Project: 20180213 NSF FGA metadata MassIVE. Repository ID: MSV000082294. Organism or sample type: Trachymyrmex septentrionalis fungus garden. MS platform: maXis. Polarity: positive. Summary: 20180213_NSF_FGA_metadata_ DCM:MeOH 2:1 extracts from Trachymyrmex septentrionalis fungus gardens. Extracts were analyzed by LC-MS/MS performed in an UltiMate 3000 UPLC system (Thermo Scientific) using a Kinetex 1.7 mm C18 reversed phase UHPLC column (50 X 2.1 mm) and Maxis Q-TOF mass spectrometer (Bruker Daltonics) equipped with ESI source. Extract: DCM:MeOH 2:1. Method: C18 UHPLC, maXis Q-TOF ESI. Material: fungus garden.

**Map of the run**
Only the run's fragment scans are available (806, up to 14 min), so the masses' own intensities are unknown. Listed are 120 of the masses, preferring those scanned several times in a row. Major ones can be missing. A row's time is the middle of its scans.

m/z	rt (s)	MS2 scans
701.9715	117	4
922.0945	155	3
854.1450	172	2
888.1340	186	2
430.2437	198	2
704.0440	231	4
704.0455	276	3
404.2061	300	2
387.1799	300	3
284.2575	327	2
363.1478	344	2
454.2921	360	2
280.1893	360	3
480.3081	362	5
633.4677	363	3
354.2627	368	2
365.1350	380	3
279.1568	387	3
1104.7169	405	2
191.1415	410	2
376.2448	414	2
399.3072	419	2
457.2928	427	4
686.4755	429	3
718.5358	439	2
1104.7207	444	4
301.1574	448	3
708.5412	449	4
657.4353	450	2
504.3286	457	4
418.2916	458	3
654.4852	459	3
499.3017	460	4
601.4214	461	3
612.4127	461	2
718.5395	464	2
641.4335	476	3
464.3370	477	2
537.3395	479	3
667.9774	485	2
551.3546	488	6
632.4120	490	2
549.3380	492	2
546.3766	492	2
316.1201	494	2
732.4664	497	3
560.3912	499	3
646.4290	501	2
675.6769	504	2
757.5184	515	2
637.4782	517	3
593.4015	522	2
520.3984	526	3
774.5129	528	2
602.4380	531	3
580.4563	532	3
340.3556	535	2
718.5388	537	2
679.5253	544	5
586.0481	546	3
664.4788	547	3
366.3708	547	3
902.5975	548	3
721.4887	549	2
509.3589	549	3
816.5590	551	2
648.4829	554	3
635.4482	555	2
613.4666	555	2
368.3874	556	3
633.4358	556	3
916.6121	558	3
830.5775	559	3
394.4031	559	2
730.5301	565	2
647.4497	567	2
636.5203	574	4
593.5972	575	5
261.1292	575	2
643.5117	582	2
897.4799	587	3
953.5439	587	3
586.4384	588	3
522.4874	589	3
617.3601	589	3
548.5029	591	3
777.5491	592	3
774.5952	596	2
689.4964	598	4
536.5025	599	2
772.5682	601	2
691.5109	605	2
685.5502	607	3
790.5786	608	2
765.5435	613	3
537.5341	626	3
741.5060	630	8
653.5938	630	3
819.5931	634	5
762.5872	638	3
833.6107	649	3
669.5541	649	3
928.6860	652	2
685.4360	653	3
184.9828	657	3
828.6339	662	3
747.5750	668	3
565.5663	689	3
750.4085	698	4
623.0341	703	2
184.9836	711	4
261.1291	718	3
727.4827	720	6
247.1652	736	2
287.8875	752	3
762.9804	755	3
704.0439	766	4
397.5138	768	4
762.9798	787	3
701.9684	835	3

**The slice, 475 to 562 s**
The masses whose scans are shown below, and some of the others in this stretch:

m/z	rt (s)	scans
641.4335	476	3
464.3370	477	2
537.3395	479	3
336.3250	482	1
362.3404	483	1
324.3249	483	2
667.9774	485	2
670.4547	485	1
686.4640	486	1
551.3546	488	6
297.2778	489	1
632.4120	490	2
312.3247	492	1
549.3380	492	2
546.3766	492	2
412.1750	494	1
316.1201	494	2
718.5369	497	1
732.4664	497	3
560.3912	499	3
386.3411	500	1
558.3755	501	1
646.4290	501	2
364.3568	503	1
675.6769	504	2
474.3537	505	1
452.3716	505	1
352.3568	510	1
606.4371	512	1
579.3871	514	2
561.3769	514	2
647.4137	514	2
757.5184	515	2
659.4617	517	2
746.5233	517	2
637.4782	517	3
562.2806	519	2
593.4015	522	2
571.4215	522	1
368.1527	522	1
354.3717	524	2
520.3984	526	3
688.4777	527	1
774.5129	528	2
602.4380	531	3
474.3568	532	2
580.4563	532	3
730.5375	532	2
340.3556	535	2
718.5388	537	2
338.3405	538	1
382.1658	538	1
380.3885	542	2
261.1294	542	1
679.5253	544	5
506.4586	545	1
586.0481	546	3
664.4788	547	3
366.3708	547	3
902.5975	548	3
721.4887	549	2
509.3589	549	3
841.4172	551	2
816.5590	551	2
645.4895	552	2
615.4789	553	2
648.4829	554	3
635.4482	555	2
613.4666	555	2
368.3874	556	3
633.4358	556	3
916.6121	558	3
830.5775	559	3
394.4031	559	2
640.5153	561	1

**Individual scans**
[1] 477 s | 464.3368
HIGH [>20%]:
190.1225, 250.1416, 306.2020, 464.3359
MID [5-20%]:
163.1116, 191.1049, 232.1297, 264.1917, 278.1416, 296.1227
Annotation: Ion formula probably C27H46NO5+. Estimated probability 0.58.
Peak formulas, by exact mass:
163.1116 C11H15O+
190.1225 C12H16NO+
191.1049 C12H15O2+
250.1416 C14H20NO3+
464.3359 C27H46NO5+ precursor

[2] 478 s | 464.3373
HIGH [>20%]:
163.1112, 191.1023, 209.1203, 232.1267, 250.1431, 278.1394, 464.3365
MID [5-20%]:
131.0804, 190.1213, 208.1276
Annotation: Ion formula probably C27H46NO5+. Estimated probability 0.75.
Peak formulas, by exact mass:
163.1112 C11H15O+
190.1213 C12H16NO+
250.1431 C14H20NO3+
278.1394 C15H20NO4+
464.3365 C27H46NO5+ precursor

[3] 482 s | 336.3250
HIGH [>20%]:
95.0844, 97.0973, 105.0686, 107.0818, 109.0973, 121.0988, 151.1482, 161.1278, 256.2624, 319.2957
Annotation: Ion formula probably C22H42NO+. This scan alone may not settle the call. Much of the strong signal is not assigned to this ion.

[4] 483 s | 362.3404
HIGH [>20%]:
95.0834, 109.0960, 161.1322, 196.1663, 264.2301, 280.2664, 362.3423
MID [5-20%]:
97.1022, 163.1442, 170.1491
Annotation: Ion formula probably C24H44NO+. Much of the strong signal is not assigned to this ion.

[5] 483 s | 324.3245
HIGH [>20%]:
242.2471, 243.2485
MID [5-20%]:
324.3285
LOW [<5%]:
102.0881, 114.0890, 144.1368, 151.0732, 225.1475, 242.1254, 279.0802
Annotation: C21H42NO+; most likely C21H41NO as [M+H]+. No structure assigned. This scan alone may not settle the call. Estimated probability 0.89.
Peak formulas, by exact mass:
242.2471 C15H32NO+ (loss of C6H10)
324.3285 C21H42NO+ precursor

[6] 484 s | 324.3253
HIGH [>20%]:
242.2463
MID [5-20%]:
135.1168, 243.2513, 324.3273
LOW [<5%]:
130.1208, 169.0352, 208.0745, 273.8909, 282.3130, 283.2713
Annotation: C21H42NO+; most likely C21H41NO as [M+H]+. No structure assigned. Estimated probability 0.93.
Possible structures for C21H41NO [M+H]+ (probability):
CCCCCCCCCCCCCCC(=O)NC1CCCCC1 (in silico) 0.10
none of these 0.90
Peak formulas, by exact mass:
135.1168 C10H15+
242.2463 C15H32NO+ (loss of C6H10)
324.3273 C21H42NO+ precursor

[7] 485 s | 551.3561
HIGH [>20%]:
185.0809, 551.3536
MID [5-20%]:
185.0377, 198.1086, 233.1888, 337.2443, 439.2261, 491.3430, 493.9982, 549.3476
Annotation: C29H52NaO8+; most likely C29H52O8 as [M+Na]+. No structure assigned. This scan alone may not settle the call. Estimated probability 0.79.
Peak formulas, by exact mass:
185.0809 C9H13O4+
439.2261 C21H36NaO8+
551.3536 C29H52NaO8+ precursor

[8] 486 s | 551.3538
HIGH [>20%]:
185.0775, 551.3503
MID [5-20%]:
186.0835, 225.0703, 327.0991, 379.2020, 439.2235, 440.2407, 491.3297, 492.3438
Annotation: C29H52NaO8+; most likely C29H52O8 as [M+Na]+. No structure assigned. This scan alone may not settle the call. Estimated probability 0.79.
Peak formulas, by exact mass:
185.0775 C7H14NaO4+
491.3297 C27H48NaO6+ (loss of C2H4O2)
551.3503 C29H52NaO8+ precursor

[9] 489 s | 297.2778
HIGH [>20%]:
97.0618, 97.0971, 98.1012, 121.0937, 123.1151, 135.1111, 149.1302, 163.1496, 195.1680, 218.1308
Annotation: Ion formula probably C19H37O2+. Much of the strong signal is not assigned to this ion.

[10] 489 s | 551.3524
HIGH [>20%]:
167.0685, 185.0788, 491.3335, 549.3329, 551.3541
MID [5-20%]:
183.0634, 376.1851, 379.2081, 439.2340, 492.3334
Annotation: C29H52NaO8+; most likely C29H52O8 as [M+Na]+. No structure assigned. Estimated probability 0.81.
Peak formulas, by exact mass:
185.0788 C7H14NaO4+
379.2081 C19H32NaO6+
491.3335 C27H48NaO6+ (loss of C2H4O2)
551.3541 C29H52NaO8+ precursor

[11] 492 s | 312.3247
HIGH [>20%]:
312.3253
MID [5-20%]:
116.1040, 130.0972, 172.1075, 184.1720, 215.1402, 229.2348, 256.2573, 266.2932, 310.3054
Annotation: Ion formula probably C20H42NO+. This scan alone may not settle the call.

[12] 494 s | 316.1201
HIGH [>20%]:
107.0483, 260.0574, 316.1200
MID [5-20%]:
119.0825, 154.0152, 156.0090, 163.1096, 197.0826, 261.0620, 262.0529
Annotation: Likely Bumetrizole, Cc1cc(-n2nc3ccc(Cl)cc3n2)c(O)c(C(C)(C)C)c1 (C17H18ClN3O, [M+H]+). Estimated probability 0.85. Likely class: Azoles.
Possible structures for C17H18ClN3O [M+H]+ (probability):
Bumetrizole, Cc1cc(-n2nc3ccc(Cl)cc3n2)c(O)c(C(C)(C)C)c1 0.85
none of these 0.15
Peak formulas, by exact mass:
107.0483 C7H7O+
154.0152 C6H5ClN3+
197.0826 C10H14ClN2+
260.0574 C13H11ClN3O+ (loss of C4H8)
316.1200 C17H19ClN3O+ precursor

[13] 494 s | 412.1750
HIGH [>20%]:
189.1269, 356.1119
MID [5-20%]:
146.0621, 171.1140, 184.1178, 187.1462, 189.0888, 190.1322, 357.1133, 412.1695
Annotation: Likely metal adduct ion. Estimated probability 0.54.

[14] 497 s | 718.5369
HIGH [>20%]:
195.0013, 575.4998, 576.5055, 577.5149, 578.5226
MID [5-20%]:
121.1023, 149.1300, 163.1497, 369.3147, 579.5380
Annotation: Level 3: PE 34:1 | C39H76NO8P | [M+H]+.
Peak formulas, by exact mass:
369.3147 C26H41O+
575.4998 C37H67O4+
576.5055 C33H71NO4P+
577.5149 C37H69O4+
578.5226 C33H73NO4P+
579.5380 C37H71O4+

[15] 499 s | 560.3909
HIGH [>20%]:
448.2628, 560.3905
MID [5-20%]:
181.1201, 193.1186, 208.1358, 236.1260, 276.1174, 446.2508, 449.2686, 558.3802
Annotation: C31H55NNaO6+; most likely C31H55NO6 as [M+Na]+. No structure assigned. This scan alone may not settle the call. Estimated probability 0.78.
Peak formulas, by exact mass:
181.1201 C9H18NaO2+
193.1186 C10H18NaO2+
446.2508 C23H37NNaO6+
448.2628 C23H39NNaO6+
560.3905 C31H55NNaO6+ precursor

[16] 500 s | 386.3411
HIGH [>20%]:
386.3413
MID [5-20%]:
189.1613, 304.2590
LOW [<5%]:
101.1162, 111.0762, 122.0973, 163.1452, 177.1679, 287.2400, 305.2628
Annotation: Composition C26H44NO+; not identified further. This scan alone may not settle the call.

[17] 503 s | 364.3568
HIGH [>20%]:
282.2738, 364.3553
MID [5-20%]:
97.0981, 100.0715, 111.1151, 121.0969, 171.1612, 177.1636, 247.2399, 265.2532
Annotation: Ion formula probably C24H46NO+. This scan alone may not settle the call.

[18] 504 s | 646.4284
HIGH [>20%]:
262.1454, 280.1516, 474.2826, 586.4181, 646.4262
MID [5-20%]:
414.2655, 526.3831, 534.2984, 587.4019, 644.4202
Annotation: C35H61NNaO8+; most likely C35H61NO8 as [M+Na]+. No structure assigned. This scan alone may not settle the call. Estimated probability 0.70.
Peak formulas, by exact mass:
262.1454 C15H20NO3+
474.2826 C25H41NNaO6+
526.3831 C31H53NNaO4+
534.2984 C27H45NNaO8+

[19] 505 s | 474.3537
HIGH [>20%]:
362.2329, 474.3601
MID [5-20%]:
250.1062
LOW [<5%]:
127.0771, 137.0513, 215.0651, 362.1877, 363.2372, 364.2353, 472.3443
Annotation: Ion formula probably C29H48NO4+. This scan alone may not settle the call. Estimated probability 0.82.
Peak formulas, by exact mass:
250.1062 C13H16NO4+
362.2329 C21H32NO4+
474.3601 C29H48NO4+ precursor

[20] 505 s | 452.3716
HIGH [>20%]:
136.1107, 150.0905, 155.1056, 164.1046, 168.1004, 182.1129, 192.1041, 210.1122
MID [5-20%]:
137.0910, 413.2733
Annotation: Ion formula probably C27H50NO4+. Estimated probability 0.60.
Peak formulas, by exact mass:
136.1107 C9H14N+
150.0905 C9H12NO+
155.1056 C9H15O2+
168.1004 C9H14NO2+
210.1122 C11H16NO3+

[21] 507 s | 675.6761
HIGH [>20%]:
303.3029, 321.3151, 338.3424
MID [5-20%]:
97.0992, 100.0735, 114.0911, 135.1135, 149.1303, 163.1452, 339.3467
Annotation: Composition C44H87N2O2+; not identified further. Estimated probability 0.97.
Peak formulas, by exact mass:
114.0911 C6H12NO+
135.1135 C5H15N2O2+
303.3029 C22H39+
321.3151 C22H41O+
338.3424 C22H44NO+

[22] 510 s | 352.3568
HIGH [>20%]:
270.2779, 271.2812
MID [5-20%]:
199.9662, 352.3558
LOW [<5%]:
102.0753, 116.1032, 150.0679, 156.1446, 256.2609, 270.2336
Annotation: Tentatively amylamine-C18:1, CCCCCCCCC=CCCCCCCCC(=O)NCCCCC or a related isomer (C23H45NO, [M+H]+). This scan alone may not settle the call. Estimated probability 0.69.
Possible structures for C23H45NO [M+H]+ (probability):
amylamine-C18:1, CCCCCCCCC=CCCCCCCCC(=O)NCCCCC 0.15
none of these 0.85
Peak formulas, by exact mass:
270.2779 C17H36NO+ (loss of C6H10)
352.3558 C23H46NO+ precursor

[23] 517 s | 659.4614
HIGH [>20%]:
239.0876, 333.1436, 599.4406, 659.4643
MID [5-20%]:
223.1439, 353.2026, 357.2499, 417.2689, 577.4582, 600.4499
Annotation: Ion formula probably C36H64N2NaO7+. The call may need more than this one scan. Estimated probability 0.64.

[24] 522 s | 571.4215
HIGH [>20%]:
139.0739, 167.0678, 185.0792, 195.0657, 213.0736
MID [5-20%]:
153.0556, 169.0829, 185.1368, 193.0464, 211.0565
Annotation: Ion formula probably C32H59O8+. Another ion of the same compound would help confirm this. Estimated probability 0.65.
Peak formulas, by exact mass:
139.0739 C8H11O2+
153.0556 C8H9O3+
185.0792 C9H13O4+
195.0657 C10H11O4+
213.0736 C10H13O5+

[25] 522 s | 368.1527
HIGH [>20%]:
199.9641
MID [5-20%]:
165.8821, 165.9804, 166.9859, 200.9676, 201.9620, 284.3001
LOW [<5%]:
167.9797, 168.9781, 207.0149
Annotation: Ion formula probably C19H30NS3+.

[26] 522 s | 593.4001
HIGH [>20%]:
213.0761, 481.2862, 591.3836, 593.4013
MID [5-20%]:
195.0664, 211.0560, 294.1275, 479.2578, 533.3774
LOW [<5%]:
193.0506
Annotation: C32H58NaO8+; most likely C32H58O8 as [M+Na]+. No structure assigned. This scan alone may not settle the call. Estimated probability 0.70.
Possible structures for C32H58O8 [M+Na]+ (probability):
tris(2-ethylhexyl) 2-acetyloxypropane-1,2,3-tricarboxylate, CCCCC(CC)COC(=O)CC(CC(=O)OCC(CC)CCCC)(OC(C)=O)C(=O)OCC(CC)CCCC 0.24
none of these 0.76
Peak formulas, by exact mass:
193.0506 C10H9O4+
195.0664 C10H11O4+
211.0560 C8H12NaO5+
213.0761 C10H13O5+
479.2578 C24H40NaO8+
533.3774 C30H54NaO6+ (loss of C2H4O2)
593.4013 C32H58NaO8+ precursor

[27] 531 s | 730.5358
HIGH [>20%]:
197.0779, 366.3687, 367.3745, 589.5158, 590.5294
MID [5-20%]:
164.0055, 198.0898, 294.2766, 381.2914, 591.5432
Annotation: Lipid: PE 35:2 (C40H76NO8P, [M+H]+). Only the total of carbons and double bonds is known.
Peak formulas, by exact mass:
294.2766 C19H36NO+
589.5158 C38H69O4+

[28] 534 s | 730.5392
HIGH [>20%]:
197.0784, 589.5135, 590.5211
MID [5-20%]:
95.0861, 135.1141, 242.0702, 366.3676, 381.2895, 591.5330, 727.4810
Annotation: [M+H]+ of PE 35:2, C40H76NO8P (rule-based lipid annotation). Only the total of carbons and double bonds is known.
Peak formulas, by exact mass:
95.0861 C7H11+
590.5211 C34H73NO4P+
591.5330 C38H71O4+

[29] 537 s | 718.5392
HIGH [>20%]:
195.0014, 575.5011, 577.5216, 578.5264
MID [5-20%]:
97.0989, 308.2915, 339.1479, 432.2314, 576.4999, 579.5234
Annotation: Fragments are those of a phosphatidylethanolamine. Mass fits PE 34:1, C39H76NO8P, as [M+H]+.
Peak formulas, by exact mass:
308.2915 C20H38NO+
575.5011 C37H67O4+
576.4999 C36H66NO4+
577.5216 C37H69O4+

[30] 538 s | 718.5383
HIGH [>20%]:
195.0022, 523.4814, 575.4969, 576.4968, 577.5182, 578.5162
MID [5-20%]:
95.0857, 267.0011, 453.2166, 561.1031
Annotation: Fragments are those of a phosphatidylethanolamine. Mass fits PE 34:1, C39H76NO8P, as [M+H]+.
Peak formulas, by exact mass:
95.0857 C7H11+
576.4968 C36H66NO4+
577.5182 C37H69O4+
578.5162 C36H68NO4+

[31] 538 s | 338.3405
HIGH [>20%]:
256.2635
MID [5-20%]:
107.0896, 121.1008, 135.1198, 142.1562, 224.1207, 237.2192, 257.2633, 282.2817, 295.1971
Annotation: Composition C22H44NO+; not identified further. Estimated probability 0.90.
Peak formulas, by exact mass:
121.1008 C9H13+
237.2192 C16H29O+
256.2635 C16H34NO+ (loss of C6H10)

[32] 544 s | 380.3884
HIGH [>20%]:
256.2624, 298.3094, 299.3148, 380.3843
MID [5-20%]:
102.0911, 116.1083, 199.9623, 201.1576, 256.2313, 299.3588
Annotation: Composition C25H50NO+; not identified further. Estimated probability 0.96.
Peak formulas, by exact mass:
102.0911 C5H12NO+
256.2624 C16H34NO+
298.3094 C19H40NO+ (loss of C6H10)
380.3843 C25H50NO+ precursor

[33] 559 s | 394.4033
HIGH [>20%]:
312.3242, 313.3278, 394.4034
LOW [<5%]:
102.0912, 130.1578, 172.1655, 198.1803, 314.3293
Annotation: C26H52NO+; most likely C26H51NO as [M+H]+. No structure assigned. Estimated probability 0.94. Likely class: Fatty Acyls.
Possible structures for C26H51NO [M+H]+ (probability):
CCCCCCCCCCCCCCCCCCCC(=O)NC1CCCCC1 (in silico) 0.17
none of these 0.83
Peak formulas, by exact mass:
312.3242 C20H42NO+ (loss of C6H10)
394.4034 C26H52NO+ precursor

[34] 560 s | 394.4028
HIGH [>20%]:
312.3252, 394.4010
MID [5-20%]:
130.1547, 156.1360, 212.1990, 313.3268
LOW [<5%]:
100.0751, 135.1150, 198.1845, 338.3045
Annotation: C26H52NO+; most likely C26H51NO as [M+H]+. No structure assigned. Estimated probability 0.91. Likely class: Fatty Acyls.
Possible structures for C26H51NO [M+H]+ (probability):
CCCCCCCCCCCCCCCCCCCC(=O)NC1CCCCC1 (in silico) 0.17
none of these 0.83
Peak formulas, by exact mass:
212.1990 C13H26NO+
312.3252 C20H42NO+ (loss of C6H10)
394.4010 C26H52NO+ precursor

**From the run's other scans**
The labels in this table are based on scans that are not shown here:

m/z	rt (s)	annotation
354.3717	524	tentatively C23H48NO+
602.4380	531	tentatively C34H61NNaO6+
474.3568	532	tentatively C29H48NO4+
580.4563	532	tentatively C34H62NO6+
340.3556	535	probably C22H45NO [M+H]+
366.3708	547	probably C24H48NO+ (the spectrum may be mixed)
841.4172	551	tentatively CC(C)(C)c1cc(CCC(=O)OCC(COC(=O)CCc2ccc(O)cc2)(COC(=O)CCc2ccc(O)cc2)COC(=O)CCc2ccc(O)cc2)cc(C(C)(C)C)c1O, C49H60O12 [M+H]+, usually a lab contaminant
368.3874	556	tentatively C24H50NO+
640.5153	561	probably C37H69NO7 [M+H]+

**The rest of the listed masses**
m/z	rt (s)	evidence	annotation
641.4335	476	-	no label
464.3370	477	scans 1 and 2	tentatively C27H46NO5+
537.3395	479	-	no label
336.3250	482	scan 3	tentatively C22H42NO+ (the spectrum may be mixed)
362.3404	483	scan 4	tentatively C24H44NO+ (the spectrum may be mixed)
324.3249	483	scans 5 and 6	probably C21H41NO [M+H]+
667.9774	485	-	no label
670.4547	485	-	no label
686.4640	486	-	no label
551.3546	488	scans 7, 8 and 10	probably C29H52O8 [M+Na]+
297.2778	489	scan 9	tentatively C19H37O2+ (the spectrum may be mixed)
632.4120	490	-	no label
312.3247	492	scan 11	tentatively C20H42NO+
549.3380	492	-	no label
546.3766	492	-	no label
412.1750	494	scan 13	probably a metal adduct ion
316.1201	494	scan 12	likely Bumetrizole, C17H18ClN3O [M+H]+, usually a lab contaminant
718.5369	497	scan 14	PE 34:1, C39H76NO8P [M+H]+
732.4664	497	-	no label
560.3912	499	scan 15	probably C31H55NO6 [M+Na]+
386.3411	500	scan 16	probably C26H44NO+
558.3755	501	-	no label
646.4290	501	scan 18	probably C35H61NO8 [M+Na]+
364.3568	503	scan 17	tentatively C24H46NO+
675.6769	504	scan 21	C44H87N2O2+
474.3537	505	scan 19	tentatively C29H48NO4+
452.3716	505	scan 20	tentatively C27H50NO4+
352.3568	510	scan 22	tentatively amylamine-C18:1 or an isomer, C23H45NO [M+H]+, usually a lab contaminant
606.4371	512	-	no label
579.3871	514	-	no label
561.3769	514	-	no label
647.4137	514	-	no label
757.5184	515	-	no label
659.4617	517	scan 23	tentatively C36H64N2NaO7+
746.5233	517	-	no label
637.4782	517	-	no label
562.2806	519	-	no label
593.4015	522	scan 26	probably C32H58O8 [M+Na]+
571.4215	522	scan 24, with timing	probably [M+H]+ of the molecule that gives 593.4015 (C32H58O8)
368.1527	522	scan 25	tentatively C19H30NS3+
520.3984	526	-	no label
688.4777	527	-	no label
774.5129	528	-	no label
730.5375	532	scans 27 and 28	PE 35:2, C40H76NO8P [M+H]+
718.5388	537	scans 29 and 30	PE 34:1, C39H76NO8P [M+H]+
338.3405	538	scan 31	C22H44NO+
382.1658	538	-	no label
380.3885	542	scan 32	C25H50NO+
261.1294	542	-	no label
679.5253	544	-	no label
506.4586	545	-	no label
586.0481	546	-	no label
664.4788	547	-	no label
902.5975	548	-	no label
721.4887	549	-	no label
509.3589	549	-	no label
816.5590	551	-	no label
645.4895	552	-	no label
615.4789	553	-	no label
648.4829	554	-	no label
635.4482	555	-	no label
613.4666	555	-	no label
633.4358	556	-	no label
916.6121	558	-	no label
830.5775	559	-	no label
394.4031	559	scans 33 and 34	probably C26H51NO [M+H]+

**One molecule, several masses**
- At 522 s, 2 masses probably come from one molecule, C32H58O8: 593.4015 [M+Na]+ and 571.4215 [M+H]+.